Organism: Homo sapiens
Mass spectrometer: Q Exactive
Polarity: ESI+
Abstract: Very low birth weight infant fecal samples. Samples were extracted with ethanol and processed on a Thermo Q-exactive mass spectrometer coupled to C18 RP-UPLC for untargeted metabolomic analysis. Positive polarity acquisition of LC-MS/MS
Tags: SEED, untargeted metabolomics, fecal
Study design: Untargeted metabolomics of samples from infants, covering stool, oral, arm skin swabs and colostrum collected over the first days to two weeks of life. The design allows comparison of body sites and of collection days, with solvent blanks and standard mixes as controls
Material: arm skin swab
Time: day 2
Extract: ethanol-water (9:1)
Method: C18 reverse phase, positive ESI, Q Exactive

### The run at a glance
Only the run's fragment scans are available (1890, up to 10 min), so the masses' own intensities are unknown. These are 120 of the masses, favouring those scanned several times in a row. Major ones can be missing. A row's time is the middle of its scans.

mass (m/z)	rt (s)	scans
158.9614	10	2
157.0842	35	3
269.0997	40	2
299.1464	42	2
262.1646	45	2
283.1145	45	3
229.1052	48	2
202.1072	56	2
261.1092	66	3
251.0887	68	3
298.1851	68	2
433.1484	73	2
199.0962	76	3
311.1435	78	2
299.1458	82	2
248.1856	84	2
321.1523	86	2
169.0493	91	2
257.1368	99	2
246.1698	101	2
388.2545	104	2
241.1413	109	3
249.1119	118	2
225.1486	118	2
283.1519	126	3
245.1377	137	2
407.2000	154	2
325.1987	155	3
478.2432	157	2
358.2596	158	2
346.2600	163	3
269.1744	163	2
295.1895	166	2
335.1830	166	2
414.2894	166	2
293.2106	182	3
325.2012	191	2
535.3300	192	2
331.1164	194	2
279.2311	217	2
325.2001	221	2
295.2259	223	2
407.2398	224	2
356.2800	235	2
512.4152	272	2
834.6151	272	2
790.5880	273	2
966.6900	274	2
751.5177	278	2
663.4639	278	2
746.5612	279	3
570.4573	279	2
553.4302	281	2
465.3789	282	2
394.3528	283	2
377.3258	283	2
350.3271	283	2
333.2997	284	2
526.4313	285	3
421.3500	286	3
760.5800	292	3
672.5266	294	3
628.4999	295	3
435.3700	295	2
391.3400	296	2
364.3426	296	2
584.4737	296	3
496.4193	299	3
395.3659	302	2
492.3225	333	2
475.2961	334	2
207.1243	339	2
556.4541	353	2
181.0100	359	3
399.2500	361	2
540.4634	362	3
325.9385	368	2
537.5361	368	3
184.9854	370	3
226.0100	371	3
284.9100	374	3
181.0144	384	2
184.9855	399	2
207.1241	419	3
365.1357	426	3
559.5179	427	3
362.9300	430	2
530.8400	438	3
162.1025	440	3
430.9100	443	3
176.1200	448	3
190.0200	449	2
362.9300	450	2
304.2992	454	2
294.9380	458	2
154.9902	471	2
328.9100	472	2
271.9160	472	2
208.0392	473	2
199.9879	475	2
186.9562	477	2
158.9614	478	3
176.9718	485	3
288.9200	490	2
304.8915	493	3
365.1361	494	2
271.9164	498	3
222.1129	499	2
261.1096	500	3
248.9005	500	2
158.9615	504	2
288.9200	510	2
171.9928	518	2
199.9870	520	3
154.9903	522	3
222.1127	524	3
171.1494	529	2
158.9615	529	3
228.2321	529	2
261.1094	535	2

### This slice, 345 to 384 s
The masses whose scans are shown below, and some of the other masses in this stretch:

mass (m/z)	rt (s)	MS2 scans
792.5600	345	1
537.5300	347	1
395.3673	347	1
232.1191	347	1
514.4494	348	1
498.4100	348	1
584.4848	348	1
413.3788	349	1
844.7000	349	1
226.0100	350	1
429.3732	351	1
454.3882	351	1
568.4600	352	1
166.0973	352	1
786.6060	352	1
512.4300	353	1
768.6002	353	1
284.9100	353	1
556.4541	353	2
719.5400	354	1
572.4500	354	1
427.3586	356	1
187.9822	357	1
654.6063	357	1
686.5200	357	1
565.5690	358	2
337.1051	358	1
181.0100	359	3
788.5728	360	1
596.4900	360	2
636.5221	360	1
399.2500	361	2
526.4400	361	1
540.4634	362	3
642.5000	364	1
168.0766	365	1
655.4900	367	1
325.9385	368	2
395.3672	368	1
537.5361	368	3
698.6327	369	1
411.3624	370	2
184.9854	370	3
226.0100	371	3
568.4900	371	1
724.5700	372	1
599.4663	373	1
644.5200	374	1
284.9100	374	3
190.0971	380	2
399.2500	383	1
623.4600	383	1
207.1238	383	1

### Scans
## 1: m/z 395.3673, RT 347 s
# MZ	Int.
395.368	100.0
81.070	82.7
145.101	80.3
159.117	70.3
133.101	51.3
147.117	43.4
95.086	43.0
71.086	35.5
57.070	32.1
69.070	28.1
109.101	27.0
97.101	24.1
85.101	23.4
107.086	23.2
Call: C29H47+; most likely C29H50O2 as [M+H-2H2O]+. No structure assigned. Likely class: Steroids and steroid derivatives.

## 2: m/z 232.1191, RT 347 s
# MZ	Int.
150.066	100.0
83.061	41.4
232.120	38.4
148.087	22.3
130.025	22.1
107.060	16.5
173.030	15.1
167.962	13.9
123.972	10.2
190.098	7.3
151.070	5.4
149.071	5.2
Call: C11H14N5O+; most likely C11H13N5O as [M+H]+. No structure assigned.

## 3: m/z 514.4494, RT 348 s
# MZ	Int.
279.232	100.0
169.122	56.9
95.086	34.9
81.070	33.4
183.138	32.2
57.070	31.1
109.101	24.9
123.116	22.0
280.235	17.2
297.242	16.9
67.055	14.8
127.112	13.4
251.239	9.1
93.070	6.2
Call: By mass alone: 123.116 C9H15+, 109.101 C8H13+, 95.086 C7H11+, 81.070 C6H9+, 57.070 C4H9+. Ranked ion formulas (unconfirmed): C30H60NO5+, score 0.40.

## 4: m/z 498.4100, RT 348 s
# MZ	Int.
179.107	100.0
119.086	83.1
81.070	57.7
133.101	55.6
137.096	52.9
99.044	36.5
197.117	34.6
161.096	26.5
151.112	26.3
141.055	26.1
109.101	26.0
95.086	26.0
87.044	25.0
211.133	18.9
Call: By mass alone: 151.112 C10H15O+, 133.101 C10H13+, 119.086 C9H11+, 109.101 C8H13+, 81.070 C6H9+.

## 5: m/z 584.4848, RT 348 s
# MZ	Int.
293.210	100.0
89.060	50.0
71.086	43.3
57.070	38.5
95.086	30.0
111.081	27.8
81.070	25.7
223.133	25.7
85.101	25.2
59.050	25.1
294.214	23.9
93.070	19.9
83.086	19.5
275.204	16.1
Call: By mass alone: 95.086 C7H11+, 89.060 C4H9O2+, 81.070 C6H9+, 71.086 C5H11+, 57.070 C4H9+. Ranked ion formulas (unconfirmed): C34H66NO6+, score 0.20.

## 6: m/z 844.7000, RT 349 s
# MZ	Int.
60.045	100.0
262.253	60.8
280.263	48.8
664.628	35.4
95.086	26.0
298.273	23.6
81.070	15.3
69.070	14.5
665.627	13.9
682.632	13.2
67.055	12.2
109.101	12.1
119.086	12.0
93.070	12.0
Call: By mass alone: 95.086 C7H11+, 81.070 C6H9+, 69.070 C5H9+, 67.055 C5H7+, 60.045 C2H6NO+.

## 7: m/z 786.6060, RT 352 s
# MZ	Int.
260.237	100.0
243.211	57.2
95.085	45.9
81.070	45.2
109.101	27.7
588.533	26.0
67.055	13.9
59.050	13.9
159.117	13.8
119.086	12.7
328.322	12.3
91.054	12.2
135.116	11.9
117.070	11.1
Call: A weak lead: HexCer 38:2;O4, C44H83NO10, [M+H]+.

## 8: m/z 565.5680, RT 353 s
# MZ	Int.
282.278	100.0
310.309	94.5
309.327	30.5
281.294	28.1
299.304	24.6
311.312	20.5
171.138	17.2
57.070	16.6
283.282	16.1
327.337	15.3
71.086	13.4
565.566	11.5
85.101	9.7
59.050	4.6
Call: Likely N-[2-(hexadecanoylamino)ethyl]octadecanamide, CCCCCCCCCCCCCCCCCC(=O)NCCNC(=O)CCCCCCCCCCCCCCC or a close isomer (C36H72N2O2, [M+H]+).

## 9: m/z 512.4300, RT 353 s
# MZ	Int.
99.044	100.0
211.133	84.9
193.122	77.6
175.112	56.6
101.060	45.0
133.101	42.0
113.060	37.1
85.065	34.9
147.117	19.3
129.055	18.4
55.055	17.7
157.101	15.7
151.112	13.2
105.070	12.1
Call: C30H58NO5+; most likely C30H54O5 as [M+NH4]+. No structure assigned.

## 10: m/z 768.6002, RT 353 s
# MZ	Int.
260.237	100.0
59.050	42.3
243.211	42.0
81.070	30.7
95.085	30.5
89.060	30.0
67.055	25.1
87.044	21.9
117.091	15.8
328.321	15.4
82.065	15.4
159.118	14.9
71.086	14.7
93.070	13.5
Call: Appears at about the same time as scan 7, and the two masses fit one molecule, C44H83NO10, as [M+H]+ there and [M+H-H2O]+ here. Without that clue: A weak lead: HexCer 38:3;O3, C44H81NO9, [M+H]+.

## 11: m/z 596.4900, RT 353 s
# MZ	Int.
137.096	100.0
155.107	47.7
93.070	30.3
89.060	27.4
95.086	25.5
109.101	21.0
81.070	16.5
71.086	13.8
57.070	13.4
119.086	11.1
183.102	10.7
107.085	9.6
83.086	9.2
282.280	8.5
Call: C35H66NO6+; most likely C35H62O6 as [M+NH4]+. No structure assigned. This scan alone may not settle the call.

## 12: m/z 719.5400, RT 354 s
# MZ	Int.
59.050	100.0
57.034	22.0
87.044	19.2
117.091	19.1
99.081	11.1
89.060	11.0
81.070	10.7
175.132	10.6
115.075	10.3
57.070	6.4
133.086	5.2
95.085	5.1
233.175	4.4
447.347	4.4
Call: Ion formula probably C38H75N2O10+. Another ion of the same compound would help confirm this.

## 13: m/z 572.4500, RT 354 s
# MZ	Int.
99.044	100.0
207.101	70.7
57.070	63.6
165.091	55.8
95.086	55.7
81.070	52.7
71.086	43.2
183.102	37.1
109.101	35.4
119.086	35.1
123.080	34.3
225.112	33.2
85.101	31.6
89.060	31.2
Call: Ion formula probably C32H62NO7+.

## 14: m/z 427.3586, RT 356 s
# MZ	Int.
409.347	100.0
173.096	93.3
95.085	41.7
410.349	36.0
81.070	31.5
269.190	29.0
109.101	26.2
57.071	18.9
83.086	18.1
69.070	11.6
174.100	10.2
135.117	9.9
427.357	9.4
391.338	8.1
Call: Neutral losses: H2O to 409.347. C29H47O2+; most likely C29H46O2 as [M+H]+. No structure assigned. Likely class: Steroids and steroid derivatives.

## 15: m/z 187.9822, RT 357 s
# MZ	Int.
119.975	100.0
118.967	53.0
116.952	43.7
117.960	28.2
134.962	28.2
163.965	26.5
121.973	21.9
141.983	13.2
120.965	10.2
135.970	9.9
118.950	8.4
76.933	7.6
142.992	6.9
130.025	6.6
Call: Reads as inorganic or metal-containing ion.

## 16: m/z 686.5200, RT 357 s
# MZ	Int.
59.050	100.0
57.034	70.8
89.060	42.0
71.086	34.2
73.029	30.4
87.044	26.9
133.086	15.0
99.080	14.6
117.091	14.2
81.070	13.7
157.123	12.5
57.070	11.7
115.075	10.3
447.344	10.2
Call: Ion formula probably C38H72NO9+.

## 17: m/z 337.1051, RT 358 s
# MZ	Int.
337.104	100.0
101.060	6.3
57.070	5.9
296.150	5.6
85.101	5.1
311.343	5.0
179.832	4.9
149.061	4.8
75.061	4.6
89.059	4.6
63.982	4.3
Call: Ion formula probably C18H18NaO5+. This scan alone may not settle the call.

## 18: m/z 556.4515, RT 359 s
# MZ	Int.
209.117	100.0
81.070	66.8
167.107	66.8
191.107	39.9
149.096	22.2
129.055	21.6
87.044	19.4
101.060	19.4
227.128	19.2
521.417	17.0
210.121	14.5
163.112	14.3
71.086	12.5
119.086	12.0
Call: Neutral losses: H2O + NH3 to 521.417. By mass alone: 149.096 C10H13O+, 119.086 C9H11+, 87.044 C4H7O2+, 81.070 C6H9+, 71.086 C5H11+.

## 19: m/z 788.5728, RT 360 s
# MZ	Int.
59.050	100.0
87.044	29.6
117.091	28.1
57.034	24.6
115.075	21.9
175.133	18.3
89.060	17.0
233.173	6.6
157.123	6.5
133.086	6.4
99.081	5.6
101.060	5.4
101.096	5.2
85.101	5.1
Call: Ion formula probably C39H82NO14+.

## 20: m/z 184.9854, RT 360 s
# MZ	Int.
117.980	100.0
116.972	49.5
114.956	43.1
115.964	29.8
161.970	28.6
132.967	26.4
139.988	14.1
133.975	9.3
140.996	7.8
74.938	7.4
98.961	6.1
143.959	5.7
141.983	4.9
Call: Reads as inorganic or metal-containing ion.

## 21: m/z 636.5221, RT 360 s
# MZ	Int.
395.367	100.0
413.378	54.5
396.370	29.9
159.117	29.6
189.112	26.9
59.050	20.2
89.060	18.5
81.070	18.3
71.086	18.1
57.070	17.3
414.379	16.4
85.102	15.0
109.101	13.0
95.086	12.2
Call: Ion formula probably C38H70NO6+.

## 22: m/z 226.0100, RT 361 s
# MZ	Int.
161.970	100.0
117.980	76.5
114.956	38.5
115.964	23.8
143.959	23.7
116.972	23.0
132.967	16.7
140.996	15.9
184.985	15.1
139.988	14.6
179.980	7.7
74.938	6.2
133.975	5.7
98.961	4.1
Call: Reads as inorganic or metal-containing ion.

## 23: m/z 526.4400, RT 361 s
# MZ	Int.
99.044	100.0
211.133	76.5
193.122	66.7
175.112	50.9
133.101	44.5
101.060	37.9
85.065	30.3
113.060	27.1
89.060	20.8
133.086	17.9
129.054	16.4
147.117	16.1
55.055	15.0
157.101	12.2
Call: By mass alone: 147.117 C11H15+, 133.101 C10H13+, 133.086 C6H13O3+, 89.060 C4H9O2+, 85.065 C5H9O+.

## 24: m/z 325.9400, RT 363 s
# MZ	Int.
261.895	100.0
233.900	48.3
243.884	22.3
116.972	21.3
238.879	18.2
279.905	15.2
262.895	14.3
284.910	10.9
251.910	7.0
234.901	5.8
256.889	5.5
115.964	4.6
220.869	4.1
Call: Reads as inorganic or metal-containing ion.

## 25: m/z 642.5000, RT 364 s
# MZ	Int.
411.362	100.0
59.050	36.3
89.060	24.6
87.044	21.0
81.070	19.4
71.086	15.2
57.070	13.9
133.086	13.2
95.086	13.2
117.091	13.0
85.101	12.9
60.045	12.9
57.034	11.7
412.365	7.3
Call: By mass alone: 89.060 C4H9O2+, 87.044 C4H7O2+, 81.070 C6H9+, 71.086 C5H11+, 59.050 C3H7O+.

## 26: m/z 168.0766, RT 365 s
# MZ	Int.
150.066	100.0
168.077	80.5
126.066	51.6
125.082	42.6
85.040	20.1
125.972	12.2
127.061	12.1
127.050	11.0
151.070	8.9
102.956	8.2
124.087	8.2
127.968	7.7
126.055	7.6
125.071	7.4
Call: Neutral losses: H2O to 150.066, C2H2O to 126.066. C7H10N3O2+; most likely C7H9N3O2 as [M+H]+. No structure assigned.

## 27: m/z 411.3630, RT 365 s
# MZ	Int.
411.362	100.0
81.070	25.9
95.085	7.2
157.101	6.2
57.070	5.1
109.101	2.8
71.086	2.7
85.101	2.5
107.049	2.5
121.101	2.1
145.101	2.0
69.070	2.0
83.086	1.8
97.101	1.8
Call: Tentatively Stigmasta-3,5-dien-7-one, CCC(CCC(C)C1CCC2C3C(=O)C=C4C=CCCC4(C)C3CCC12C)C(C)C (C29H46O, [M+H]+).
Candidates for C29H46O [M+H]+, with the chance of each: Stigmasta-3,5-dien-7-one, CCC(CCC(C)C1CCC2C3C(=O)C=C4C=CCCC4(C)C3CCC12C)C(C)C: 0.51 | Stigmasta-4,6-dien-3-one, CCC(CCC(C)C1CCC2C3C=CC4=CC(=O)CCC4(C)C3CCC12C)C(C)C: 0.06 | CCC(CCC(C)C1CCC2C3CC(=O)C4=CC=CCC4(C)C3CCC12C)C(C)C: 0.05 | other: 0.38

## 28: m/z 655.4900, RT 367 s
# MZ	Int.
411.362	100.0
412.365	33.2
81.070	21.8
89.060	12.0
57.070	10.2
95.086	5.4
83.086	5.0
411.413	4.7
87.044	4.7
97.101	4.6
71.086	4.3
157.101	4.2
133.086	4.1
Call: Ion formula probably C39H68NaO6+.

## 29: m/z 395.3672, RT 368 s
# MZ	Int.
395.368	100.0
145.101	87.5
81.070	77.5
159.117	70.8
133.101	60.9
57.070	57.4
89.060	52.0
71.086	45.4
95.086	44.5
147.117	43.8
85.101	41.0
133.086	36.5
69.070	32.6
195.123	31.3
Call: C29H47+; most likely C29H50O2 as [M+H-2H2O]+. No structure assigned. Likely class: Steroids and steroid derivatives.

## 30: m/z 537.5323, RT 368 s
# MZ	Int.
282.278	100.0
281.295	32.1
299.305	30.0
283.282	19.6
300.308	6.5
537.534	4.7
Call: Tentatively N-[2-(hexadecanoylamino)ethyl]hexadecanamide, CCCCCCCCCCCCCCCC(=O)NCCNC(=O)CCCCCCCCCCCCCCC or a related isomer (C34H68N2O2, [M+H]+). Likely class: Fatty Acyls.

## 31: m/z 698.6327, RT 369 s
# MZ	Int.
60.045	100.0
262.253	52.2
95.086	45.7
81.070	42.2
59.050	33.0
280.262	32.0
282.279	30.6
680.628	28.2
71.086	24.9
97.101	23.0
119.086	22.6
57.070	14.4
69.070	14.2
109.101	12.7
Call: A weak lead: Cer 42:1;O5, C42H83NO6, [M+H]+.

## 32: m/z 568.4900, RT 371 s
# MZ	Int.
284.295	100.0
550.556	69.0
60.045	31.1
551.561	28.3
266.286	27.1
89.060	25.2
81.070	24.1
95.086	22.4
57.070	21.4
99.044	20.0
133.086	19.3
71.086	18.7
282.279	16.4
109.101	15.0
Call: Ion formula probably C34H66NO5+. This spectrum alone may not be enough to confirm it.
Candidates for C34H65NO5 [M+H]+, with the chance of each: CC(C)CCCCCCCCCCCC(=O)OC(CCCCCCCCCCCC(C)C)CC(=O)NCC(=O)O: 0.30 | other: 0.70

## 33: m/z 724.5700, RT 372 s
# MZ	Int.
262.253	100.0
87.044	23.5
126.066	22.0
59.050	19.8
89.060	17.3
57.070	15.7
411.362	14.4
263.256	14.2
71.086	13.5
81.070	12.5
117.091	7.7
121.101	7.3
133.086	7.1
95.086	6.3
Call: A weak lead: HexCer 36:3;O2, C42H77NO8, [M+H]+.

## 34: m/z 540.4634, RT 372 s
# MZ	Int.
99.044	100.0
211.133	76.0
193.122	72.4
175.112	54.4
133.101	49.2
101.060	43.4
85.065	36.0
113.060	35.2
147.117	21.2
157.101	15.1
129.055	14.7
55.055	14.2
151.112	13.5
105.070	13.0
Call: Ion formula probably C32H62NO5+.

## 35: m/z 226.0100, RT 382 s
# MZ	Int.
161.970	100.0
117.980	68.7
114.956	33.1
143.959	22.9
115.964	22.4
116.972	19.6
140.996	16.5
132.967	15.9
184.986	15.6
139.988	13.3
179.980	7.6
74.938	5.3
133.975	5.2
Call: Reads as inorganic or metal-containing ion.

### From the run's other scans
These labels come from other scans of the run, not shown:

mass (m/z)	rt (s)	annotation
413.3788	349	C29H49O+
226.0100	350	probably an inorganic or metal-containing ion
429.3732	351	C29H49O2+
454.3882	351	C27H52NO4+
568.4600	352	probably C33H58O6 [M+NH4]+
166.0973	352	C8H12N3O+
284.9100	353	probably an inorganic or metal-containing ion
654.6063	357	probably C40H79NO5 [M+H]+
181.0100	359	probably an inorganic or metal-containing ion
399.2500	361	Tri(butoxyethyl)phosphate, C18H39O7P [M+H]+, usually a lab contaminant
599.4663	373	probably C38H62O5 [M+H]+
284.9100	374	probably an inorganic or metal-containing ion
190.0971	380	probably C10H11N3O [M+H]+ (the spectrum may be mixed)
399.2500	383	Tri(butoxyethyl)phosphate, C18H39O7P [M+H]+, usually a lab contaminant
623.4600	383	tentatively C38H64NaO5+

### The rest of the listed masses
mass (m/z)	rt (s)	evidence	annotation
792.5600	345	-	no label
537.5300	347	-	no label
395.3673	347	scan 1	probably C29H50O2 [M+H-2H2O]+
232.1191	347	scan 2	probably C11H13N5O [M+H]+
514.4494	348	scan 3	no label
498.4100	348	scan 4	no label
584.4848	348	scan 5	no label
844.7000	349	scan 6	no label
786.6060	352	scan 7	tentatively HexCer 38:2;O4, C44H83NO10 [M+H]+
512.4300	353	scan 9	probably C30H54O5 [M+NH4]+
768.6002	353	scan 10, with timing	tentatively HexCer 38:3;O3, C44H81NO9 [M+H]+, though it may just be [M+H-H2O]+ of the molecule that gives 786.6060 (tentatively HexCer 38:2;O4)
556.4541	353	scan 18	no label
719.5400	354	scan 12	tentatively C38H75N2O10+
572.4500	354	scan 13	tentatively C32H62NO7+
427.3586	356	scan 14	probably C29H46O2 [M+H]+
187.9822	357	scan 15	probably an inorganic or metal-containing ion
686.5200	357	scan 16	tentatively C38H72NO9+
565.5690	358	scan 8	likely N-[2-(hexadecanoylamino)ethyl]octadecanamide or an isomer, C36H72N2O2 [M+H]+, usually a lab contaminant
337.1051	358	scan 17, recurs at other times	tentatively C18H18NaO5+ (perhaps background, or a peak's tail)
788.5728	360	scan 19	tentatively C39H82NO14+
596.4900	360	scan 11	probably C35H62O6 [M+NH4]+
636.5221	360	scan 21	tentatively C38H70NO6+
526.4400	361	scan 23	no label
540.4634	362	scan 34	tentatively C32H62NO5+
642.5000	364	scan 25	no label
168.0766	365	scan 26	probably C7H9N3O2 [M+H]+
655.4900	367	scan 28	tentatively C39H68NaO6+
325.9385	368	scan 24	probably an inorganic or metal-containing ion
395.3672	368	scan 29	probably C29H50O2 [M+H-2H2O]+
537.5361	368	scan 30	tentatively N-[2-(hexadecanoylamino)ethyl]hexadecanamide or an isomer, C34H68N2O2 [M+H]+, usually a lab contaminant
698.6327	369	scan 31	tentatively Cer 42:1;O5, C42H83NO6 [M+H]+
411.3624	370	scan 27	tentatively Stigmasta-3,5-dien-7-one, C29H46O [M+H]+
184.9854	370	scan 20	probably an inorganic or metal-containing ion
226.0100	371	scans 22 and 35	probably an inorganic or metal-containing ion
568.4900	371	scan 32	tentatively C34H66NO5+
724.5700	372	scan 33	tentatively HexCer 36:3;O2, C42H77NO8 [M+H]+
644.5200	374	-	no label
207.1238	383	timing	probably [M+NH4]+ of the molecule that gives 190.0971 (C10H11N3O)

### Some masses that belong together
- At 380 s, 2 masses probably come from one molecule, C10H11N3O: 190.0971 [M+H]+ and 207.1238 [M+NH4]+.